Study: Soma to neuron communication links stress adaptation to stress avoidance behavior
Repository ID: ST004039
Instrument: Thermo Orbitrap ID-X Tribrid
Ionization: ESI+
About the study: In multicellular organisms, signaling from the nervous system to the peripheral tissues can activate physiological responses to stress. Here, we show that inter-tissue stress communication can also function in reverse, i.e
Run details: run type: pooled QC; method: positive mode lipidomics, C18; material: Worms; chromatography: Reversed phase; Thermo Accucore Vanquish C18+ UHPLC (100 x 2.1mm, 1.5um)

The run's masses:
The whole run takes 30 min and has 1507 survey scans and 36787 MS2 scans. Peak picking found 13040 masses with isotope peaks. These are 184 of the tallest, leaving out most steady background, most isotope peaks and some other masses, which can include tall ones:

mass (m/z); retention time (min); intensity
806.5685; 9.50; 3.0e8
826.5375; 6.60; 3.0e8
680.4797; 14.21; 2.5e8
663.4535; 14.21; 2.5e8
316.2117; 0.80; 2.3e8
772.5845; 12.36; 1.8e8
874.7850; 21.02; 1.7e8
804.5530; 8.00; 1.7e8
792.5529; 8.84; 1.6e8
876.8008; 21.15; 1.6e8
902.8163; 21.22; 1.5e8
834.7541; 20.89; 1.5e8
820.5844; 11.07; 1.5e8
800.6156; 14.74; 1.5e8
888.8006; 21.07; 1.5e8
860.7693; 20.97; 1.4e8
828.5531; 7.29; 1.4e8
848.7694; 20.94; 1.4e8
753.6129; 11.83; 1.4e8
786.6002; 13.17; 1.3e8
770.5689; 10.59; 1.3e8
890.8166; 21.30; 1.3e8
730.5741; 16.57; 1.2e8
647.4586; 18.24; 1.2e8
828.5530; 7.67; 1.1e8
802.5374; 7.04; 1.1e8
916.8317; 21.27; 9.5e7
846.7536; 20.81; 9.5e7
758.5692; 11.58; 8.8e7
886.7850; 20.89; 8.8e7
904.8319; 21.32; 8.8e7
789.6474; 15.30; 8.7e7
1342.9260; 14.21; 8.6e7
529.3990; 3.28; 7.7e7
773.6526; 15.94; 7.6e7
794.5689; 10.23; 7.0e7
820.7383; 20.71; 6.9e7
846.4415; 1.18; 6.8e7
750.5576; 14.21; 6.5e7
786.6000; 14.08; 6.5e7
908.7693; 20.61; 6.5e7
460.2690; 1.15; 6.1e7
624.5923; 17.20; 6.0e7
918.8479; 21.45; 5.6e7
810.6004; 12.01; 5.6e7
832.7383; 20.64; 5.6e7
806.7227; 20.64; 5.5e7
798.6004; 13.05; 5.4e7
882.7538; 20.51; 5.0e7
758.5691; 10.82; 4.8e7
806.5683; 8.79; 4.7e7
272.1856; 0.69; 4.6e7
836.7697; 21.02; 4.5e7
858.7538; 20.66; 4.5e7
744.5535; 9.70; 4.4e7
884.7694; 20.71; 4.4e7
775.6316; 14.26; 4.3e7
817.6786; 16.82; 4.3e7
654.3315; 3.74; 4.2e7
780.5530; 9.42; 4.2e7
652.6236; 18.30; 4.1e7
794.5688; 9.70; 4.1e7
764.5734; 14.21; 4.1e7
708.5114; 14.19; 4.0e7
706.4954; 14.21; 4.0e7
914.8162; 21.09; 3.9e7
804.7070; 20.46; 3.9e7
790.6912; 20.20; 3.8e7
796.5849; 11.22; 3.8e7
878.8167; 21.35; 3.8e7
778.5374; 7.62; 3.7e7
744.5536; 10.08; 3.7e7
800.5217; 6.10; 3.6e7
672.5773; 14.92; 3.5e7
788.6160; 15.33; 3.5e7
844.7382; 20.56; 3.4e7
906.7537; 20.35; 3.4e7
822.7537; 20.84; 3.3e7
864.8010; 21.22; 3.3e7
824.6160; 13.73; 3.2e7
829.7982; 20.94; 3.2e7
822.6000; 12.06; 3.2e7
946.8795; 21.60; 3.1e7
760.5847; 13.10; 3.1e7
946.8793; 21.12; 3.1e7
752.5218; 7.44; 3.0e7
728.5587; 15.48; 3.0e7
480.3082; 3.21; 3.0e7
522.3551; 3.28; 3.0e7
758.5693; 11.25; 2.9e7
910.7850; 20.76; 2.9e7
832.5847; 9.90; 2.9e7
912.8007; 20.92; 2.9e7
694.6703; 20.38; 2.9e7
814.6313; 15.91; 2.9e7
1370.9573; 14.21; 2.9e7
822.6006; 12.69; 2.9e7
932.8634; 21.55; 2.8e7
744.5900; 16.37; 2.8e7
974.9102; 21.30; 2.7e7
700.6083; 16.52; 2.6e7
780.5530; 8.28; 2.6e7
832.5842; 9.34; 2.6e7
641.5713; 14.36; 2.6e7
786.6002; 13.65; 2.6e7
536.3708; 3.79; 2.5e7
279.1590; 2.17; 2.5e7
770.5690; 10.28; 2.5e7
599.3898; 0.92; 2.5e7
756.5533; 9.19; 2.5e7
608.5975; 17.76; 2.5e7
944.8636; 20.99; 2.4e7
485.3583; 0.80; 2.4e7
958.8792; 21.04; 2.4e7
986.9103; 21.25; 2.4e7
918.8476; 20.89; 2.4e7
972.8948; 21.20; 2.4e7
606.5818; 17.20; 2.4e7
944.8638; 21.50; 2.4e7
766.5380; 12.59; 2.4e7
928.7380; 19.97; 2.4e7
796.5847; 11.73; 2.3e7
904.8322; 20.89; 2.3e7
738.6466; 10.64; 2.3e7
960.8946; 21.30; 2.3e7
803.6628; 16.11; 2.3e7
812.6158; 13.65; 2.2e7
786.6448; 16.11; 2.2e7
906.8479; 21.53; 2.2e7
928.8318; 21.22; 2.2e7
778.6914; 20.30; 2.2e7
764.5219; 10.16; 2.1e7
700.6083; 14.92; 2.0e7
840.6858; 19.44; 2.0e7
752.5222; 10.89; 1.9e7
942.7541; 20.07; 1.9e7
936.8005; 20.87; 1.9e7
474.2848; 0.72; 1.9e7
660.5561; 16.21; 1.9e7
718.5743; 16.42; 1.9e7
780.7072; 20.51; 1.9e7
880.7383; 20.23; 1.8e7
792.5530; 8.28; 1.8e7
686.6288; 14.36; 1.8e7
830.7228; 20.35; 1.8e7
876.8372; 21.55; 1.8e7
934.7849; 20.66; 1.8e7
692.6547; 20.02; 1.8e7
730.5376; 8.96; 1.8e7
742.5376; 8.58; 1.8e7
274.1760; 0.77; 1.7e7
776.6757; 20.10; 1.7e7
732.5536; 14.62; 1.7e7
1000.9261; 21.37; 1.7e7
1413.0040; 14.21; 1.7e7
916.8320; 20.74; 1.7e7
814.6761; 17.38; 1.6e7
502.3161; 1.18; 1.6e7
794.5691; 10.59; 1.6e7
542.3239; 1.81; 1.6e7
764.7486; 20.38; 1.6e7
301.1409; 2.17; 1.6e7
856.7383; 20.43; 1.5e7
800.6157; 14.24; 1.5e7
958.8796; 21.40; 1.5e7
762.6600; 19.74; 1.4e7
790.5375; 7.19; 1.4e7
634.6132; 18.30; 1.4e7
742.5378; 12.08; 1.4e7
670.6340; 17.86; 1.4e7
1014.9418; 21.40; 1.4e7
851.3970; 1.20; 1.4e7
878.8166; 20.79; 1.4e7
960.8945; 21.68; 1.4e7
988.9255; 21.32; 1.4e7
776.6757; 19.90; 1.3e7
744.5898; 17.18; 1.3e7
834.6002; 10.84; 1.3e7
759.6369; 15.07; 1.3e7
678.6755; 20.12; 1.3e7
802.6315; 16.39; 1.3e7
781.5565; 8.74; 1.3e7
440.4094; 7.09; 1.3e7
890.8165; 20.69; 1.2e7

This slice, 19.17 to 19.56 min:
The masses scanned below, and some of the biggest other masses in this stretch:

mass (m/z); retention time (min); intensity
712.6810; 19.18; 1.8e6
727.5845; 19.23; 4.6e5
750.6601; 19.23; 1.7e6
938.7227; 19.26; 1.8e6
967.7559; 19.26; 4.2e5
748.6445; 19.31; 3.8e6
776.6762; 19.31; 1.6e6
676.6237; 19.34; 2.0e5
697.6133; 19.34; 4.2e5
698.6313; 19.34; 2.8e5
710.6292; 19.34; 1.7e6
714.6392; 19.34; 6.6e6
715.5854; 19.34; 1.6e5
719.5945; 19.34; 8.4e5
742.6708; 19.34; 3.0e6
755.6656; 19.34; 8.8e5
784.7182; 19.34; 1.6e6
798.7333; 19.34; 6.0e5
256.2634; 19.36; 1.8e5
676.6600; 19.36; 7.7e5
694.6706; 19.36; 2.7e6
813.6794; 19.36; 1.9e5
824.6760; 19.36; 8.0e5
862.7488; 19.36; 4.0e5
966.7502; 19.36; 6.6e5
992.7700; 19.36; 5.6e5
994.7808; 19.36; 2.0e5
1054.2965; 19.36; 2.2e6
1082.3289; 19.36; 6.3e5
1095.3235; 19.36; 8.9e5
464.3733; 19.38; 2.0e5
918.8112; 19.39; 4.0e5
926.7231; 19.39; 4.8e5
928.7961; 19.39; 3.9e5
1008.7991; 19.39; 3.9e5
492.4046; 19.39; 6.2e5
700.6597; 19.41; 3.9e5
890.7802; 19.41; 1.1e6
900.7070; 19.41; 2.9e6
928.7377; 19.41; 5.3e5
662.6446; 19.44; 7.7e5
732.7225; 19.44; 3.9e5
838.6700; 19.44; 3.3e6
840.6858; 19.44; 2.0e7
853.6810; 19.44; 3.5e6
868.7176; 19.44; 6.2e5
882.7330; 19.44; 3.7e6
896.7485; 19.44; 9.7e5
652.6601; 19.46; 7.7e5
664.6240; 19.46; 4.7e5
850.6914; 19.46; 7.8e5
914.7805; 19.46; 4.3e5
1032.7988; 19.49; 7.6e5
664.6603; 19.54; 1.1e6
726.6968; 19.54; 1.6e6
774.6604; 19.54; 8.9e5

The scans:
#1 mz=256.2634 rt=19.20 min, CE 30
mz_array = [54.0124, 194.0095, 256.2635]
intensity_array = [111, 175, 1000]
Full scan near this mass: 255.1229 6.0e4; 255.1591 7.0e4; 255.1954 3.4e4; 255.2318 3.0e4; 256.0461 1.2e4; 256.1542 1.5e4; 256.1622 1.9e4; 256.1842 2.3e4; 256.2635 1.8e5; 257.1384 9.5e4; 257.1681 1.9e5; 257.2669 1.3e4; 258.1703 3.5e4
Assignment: Tentative composition C16H34NO+. Possibly formed in the source.

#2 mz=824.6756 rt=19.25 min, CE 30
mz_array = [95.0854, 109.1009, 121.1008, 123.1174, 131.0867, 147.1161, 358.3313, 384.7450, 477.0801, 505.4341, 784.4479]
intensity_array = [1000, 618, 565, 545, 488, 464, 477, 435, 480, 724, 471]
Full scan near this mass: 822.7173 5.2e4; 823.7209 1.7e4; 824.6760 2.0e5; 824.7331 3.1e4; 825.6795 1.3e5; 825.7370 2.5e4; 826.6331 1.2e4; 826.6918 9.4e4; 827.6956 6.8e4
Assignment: Tentative composition C52H90NO6+.

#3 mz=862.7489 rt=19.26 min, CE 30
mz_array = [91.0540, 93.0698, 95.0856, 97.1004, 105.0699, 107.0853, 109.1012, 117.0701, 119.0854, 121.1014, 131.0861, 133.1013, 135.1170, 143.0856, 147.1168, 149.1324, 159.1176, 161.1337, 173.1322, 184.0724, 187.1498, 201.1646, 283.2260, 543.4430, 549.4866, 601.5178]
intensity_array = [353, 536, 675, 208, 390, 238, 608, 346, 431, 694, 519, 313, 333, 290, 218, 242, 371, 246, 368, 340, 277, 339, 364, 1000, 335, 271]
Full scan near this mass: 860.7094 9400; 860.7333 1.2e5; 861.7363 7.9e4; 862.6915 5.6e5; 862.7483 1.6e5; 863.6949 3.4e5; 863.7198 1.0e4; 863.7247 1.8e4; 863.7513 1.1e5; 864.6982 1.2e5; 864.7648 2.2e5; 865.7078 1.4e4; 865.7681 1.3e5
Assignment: By mass alone: 121.1014 C9H13+, 119.0854 C9H11+, 109.1012 C8H13+, 95.0856 C7H11+, 93.0698 C7H9+. The spectrum may be mixed.

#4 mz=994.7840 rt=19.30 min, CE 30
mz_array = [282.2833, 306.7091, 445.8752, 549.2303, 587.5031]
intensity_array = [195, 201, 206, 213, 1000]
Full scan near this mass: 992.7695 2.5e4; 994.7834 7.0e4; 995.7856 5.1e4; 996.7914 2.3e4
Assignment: Tentative composition C58H109NO9P+. This scan alone may not settle the call.

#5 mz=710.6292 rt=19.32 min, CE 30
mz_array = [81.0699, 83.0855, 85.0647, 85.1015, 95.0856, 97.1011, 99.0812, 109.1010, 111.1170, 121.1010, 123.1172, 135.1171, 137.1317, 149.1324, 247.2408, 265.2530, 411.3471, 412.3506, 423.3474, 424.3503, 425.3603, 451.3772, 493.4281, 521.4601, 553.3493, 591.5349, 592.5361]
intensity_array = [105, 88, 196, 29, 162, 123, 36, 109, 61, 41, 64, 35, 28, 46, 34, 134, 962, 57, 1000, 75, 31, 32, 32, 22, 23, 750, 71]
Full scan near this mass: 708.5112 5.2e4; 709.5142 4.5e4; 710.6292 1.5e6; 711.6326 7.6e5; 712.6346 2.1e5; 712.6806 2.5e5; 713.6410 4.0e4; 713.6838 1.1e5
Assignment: Composition C43H84NO6+; not identified further. Class: Glycerolipids.

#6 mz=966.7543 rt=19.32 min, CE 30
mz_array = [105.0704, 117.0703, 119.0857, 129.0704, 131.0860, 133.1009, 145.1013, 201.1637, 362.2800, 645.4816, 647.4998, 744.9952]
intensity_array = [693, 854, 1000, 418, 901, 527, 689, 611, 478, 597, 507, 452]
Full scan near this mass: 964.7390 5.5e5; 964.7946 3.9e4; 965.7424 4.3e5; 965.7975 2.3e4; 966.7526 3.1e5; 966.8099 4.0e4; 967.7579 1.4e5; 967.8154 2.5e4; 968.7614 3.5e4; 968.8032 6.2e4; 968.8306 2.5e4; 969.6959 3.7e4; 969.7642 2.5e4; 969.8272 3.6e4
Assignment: Ion C63H100NO6+, likely [M+NH4]+ of C63H96O6; structure open. Class: Glycerolipids.

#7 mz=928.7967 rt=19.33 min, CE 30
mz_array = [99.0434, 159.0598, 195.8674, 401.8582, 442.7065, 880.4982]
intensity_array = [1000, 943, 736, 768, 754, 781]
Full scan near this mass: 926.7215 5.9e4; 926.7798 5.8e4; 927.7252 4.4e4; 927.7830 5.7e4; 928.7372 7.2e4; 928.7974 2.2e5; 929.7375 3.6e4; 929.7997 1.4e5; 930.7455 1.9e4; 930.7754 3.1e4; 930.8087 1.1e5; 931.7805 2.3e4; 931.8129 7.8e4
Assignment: Composition C58H106NO7+; not identified further. This scan alone may not settle the call. Some main peaks are unassigned, so the spectrum may be mixed.

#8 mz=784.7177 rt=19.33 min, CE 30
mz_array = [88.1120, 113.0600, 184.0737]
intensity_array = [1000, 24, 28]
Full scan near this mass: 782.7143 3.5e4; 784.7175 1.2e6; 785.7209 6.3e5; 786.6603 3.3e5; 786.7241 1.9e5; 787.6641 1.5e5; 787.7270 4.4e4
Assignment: Tentative composition C51H94NO4+. This scan alone may not settle the call.

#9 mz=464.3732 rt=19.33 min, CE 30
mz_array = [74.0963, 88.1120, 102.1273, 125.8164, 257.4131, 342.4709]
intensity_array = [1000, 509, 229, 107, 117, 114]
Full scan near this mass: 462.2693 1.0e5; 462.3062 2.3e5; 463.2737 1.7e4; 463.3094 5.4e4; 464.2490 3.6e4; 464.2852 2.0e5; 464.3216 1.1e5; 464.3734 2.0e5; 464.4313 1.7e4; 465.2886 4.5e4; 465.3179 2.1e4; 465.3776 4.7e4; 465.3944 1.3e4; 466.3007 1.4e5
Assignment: Composition C28H50NO4+; not identified further. The spectrum may be mixed.

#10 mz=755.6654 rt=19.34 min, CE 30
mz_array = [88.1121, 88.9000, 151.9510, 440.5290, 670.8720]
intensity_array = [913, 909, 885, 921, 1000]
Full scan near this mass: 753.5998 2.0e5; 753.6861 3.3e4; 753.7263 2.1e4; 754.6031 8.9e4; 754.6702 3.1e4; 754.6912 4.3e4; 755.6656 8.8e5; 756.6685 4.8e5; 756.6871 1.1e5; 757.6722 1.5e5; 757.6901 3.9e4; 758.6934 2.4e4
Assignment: Tentative composition C48H87N2O4+. Another ion of the same compound would help confirm this.

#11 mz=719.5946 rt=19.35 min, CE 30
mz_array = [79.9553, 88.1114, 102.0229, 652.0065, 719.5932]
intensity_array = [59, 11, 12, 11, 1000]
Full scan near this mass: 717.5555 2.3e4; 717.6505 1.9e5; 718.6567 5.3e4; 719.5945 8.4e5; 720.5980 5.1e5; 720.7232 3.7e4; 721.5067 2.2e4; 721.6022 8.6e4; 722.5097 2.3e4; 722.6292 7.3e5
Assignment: Tentative composition C46H80NaO4+. Another ion of the same compound would help confirm this.

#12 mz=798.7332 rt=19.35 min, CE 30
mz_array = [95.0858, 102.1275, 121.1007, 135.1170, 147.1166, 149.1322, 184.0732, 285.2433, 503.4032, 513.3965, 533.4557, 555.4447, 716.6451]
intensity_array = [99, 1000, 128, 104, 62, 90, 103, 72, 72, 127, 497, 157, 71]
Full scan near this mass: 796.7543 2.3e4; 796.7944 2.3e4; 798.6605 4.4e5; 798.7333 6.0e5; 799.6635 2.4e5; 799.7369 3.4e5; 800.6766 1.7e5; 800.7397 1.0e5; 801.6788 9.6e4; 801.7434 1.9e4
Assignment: By mass alone: 149.1322 C11H17+, 147.1166 C11H15+, 135.1170 C10H15+, 121.1007 C9H13+, 102.1275 C6H16N+.

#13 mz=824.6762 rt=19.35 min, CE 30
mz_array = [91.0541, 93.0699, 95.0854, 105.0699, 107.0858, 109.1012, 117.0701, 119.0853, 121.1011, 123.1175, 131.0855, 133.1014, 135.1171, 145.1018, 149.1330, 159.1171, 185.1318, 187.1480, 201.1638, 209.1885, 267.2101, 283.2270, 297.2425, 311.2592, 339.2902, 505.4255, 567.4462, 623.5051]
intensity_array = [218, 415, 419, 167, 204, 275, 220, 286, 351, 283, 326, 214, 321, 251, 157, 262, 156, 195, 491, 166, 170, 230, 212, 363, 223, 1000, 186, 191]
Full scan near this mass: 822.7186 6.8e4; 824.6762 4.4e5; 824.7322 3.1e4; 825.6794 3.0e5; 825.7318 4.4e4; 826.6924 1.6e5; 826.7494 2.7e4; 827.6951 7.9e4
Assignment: Composition C52H90NO6+; not identified further. Class: Glycerolipids.

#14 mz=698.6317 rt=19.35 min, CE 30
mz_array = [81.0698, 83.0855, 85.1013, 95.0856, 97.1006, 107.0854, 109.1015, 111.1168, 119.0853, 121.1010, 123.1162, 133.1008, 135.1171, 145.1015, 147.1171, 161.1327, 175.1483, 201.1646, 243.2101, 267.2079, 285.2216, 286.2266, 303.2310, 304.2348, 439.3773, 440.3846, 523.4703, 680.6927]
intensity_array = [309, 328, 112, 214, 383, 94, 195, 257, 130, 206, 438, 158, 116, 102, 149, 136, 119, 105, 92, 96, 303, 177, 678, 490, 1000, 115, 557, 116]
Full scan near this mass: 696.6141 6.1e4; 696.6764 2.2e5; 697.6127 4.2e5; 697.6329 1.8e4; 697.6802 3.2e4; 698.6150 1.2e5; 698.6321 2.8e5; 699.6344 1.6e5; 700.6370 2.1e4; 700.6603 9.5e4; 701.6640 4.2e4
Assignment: triacylglycerol; TG 39:0; C42H80O6; [M+NH4]+.

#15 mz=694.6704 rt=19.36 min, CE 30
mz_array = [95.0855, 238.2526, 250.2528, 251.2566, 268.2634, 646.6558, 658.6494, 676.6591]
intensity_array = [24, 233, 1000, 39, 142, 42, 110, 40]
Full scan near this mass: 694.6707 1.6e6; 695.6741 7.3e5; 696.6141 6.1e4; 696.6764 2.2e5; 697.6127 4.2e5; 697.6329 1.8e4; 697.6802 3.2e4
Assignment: Fragments: 658.6494 C44H84NO2+, 268.2634 C17H34NO+, 250.2528 C17H32N+, 238.2526 C16H32N+. Composition C44H88NO4+; not identified further. Class: Sphingolipids.

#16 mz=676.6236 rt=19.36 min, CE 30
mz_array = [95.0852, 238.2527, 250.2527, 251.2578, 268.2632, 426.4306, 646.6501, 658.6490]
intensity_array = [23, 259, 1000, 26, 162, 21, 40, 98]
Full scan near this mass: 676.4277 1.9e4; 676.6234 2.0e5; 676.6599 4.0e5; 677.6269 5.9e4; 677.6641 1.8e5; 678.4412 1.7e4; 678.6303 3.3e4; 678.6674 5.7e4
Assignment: Fragment formulas: 250.2527 C17H32N+, 238.2527 C16H32N+. Tentatively the lipid Cer 43:3;O3 (C43H81NO4, [M+H]+). The spectrum may be mixed.

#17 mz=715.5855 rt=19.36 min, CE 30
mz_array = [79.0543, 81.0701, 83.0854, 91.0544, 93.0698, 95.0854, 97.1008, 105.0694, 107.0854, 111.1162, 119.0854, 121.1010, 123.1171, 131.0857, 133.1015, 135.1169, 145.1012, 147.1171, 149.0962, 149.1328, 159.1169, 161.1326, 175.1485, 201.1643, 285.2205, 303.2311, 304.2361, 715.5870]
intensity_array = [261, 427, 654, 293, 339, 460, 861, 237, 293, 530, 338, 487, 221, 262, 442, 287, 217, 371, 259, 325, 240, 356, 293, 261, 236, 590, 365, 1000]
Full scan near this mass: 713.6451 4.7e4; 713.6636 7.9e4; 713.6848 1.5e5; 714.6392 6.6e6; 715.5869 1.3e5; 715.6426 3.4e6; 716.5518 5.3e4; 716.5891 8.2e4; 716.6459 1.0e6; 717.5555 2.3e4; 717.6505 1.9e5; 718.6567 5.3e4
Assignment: Tentative composition C43H80NaO6+. The spectrum may be mixed.

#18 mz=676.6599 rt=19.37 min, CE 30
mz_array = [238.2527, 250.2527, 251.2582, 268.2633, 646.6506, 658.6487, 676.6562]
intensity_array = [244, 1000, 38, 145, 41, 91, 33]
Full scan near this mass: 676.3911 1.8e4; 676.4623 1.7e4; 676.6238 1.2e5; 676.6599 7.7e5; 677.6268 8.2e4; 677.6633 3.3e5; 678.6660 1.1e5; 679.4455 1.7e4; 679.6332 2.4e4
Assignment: Assigned product ions: 250.2527 C17H32N+, 238.2527 C16H32N+. Composition C44H86NO3+; not identified further. Class: Sphingolipids.

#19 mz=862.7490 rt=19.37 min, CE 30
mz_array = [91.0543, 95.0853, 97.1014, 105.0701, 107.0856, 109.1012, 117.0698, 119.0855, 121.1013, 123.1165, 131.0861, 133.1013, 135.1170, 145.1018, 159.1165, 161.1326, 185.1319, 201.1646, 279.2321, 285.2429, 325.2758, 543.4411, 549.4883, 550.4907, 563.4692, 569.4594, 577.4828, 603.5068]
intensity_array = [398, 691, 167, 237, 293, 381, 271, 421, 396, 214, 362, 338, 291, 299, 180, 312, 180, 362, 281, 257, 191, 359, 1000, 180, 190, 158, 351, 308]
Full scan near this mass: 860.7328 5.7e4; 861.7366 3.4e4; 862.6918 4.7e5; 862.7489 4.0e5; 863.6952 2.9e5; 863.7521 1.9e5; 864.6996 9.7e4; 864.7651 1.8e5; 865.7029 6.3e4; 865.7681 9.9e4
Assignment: Tentative composition C53H100NO7+. This scan alone may not settle the call. The spectrum may be mixed.

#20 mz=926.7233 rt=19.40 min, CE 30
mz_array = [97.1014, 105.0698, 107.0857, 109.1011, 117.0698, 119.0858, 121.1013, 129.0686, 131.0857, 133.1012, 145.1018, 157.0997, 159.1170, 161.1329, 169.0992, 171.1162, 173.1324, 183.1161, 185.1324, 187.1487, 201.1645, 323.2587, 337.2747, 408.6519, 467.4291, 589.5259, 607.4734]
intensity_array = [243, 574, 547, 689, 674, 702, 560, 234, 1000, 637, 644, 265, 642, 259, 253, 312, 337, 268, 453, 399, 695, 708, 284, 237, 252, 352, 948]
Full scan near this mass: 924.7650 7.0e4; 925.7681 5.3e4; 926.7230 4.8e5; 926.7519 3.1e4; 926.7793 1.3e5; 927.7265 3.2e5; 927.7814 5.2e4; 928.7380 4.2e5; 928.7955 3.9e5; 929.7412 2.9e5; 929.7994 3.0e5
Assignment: Assigned product ions: 131.0857 C10H11+, 119.0858 C9H11+, 117.0698 C9H9+, 109.1011 C8H13+. Composition C60H96NO6+; not identified further. Class: Glycerolipids.

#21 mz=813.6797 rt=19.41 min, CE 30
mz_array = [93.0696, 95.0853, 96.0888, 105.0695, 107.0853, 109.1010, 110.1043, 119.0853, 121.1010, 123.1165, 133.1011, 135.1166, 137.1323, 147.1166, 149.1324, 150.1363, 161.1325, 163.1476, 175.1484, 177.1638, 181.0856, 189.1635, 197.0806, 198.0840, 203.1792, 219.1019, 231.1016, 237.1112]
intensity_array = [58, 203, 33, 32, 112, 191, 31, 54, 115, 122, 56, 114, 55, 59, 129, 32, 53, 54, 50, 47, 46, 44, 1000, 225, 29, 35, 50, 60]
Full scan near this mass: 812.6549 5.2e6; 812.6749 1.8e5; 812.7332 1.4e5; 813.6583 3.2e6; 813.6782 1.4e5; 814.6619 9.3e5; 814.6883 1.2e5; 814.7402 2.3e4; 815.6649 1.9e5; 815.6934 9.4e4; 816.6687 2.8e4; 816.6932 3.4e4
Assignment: Tentative composition C51H90NO6+. The spectrum may be mixed.

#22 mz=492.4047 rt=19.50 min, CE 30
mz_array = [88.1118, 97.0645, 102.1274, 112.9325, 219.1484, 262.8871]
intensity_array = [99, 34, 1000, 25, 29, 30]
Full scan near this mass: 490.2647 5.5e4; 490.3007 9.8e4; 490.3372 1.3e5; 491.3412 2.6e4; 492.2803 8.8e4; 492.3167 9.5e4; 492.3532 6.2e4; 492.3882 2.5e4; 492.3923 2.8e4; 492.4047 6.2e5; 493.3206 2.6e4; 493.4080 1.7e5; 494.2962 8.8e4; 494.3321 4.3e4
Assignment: Tentative composition C30H54NO4+.

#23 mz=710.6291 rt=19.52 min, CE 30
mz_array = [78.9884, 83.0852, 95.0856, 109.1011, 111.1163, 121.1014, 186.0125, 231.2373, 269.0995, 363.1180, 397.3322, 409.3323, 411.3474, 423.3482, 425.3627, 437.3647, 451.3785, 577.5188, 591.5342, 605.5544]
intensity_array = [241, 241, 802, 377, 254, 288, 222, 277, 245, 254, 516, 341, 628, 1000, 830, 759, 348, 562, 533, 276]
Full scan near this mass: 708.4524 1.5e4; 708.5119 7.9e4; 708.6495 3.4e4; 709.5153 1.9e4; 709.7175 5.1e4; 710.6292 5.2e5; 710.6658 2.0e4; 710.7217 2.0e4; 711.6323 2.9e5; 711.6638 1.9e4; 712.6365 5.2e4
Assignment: Assigned product ions: 591.5342 C38H71O4+, 577.5188 C37H69O4+, 451.3785 C28H51O4+, 425.3627 C26H49O4+, 109.1011 C8H13+, 95.0856 C7H11+. Level 3: TG 40:1 | C43H80O6 | [M+NH4]+.

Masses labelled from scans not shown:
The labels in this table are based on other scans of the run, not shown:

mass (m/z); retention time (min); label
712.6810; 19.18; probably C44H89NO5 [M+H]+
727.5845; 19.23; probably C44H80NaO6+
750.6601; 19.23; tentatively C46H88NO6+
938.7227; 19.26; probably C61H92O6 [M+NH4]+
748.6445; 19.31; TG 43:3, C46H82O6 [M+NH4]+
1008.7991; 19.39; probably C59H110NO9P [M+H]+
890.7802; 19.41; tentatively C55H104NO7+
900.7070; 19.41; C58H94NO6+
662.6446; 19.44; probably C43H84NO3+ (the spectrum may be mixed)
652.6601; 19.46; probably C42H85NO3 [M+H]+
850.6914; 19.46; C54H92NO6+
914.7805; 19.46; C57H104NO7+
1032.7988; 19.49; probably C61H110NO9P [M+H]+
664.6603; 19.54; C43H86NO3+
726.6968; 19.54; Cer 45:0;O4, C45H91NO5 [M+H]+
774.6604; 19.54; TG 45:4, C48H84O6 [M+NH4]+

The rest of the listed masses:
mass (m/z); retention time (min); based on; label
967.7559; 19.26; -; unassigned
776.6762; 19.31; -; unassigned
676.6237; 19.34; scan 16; tentatively Cer 43:3;O3, C43H81NO4 [M+H]+ (the spectrum may be mixed)
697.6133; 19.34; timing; probably [M+H]+ of the molecule that gives 719.5945 (tentatively C46H80O4)
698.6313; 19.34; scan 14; TG 39:0, C42H80O6 [M+NH4]+
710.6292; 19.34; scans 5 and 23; TG 40:1, C43H80O6 [M+NH4]+
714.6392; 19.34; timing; probably [M+NH4]+ of the molecule that gives 719.5945 (tentatively C46H80O4)
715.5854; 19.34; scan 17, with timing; probably [M+Na]+ of the molecule that gives 710.6292 (TG 40:1)
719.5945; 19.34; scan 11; tentatively C46H80NaO4+, which with 697.6133 and 714.6392 fits [M+Na]+ of C46H80O4
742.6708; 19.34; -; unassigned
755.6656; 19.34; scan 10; tentatively C48H87N2O4+
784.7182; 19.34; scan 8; tentatively C51H94NO4+
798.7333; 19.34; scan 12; unassigned
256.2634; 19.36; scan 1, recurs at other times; tentatively C16H34NO+ (perhaps background, or a peak's tail)
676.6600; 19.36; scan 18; C44H86NO3+
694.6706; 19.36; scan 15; C44H88NO4+
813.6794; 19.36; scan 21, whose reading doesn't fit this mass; unassigned
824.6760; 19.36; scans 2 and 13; tentatively C52H90NO6+
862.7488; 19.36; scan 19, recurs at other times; tentatively C53H100NO7+ (the spectrum may be mixed) (perhaps background, or a peak's tail)
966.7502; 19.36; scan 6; probably C63H96O6 [M+NH4]+
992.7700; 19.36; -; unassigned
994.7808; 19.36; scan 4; tentatively C58H109NO9P+
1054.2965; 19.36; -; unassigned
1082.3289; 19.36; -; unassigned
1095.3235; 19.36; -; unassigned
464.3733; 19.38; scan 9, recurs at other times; C28H50NO4+ (the spectrum may be mixed) (perhaps background, or a peak's tail)
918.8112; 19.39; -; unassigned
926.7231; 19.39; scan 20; C60H96NO6+
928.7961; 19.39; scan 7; probably C58H106NO7+ (the spectrum may be mixed)
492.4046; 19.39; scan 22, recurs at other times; tentatively C30H54NO4+ (perhaps background, or a peak's tail)
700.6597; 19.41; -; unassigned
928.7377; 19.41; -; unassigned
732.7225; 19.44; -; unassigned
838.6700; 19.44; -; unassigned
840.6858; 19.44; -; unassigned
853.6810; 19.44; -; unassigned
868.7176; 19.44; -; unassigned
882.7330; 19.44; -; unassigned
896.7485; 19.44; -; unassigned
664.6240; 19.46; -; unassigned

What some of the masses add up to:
- At 19.34 min, 2 masses probably come from one molecule, TG 40:1 (C43H80O6): 710.6292 [M+NH4]+ and 715.5854 [M+Na]+.
- At 19.34 min, 3 masses probably come from one molecule, C46H80O4: 719.5945 [M+Na]+, 697.6133 [M+H]+ and 714.6392 [M+NH4]+.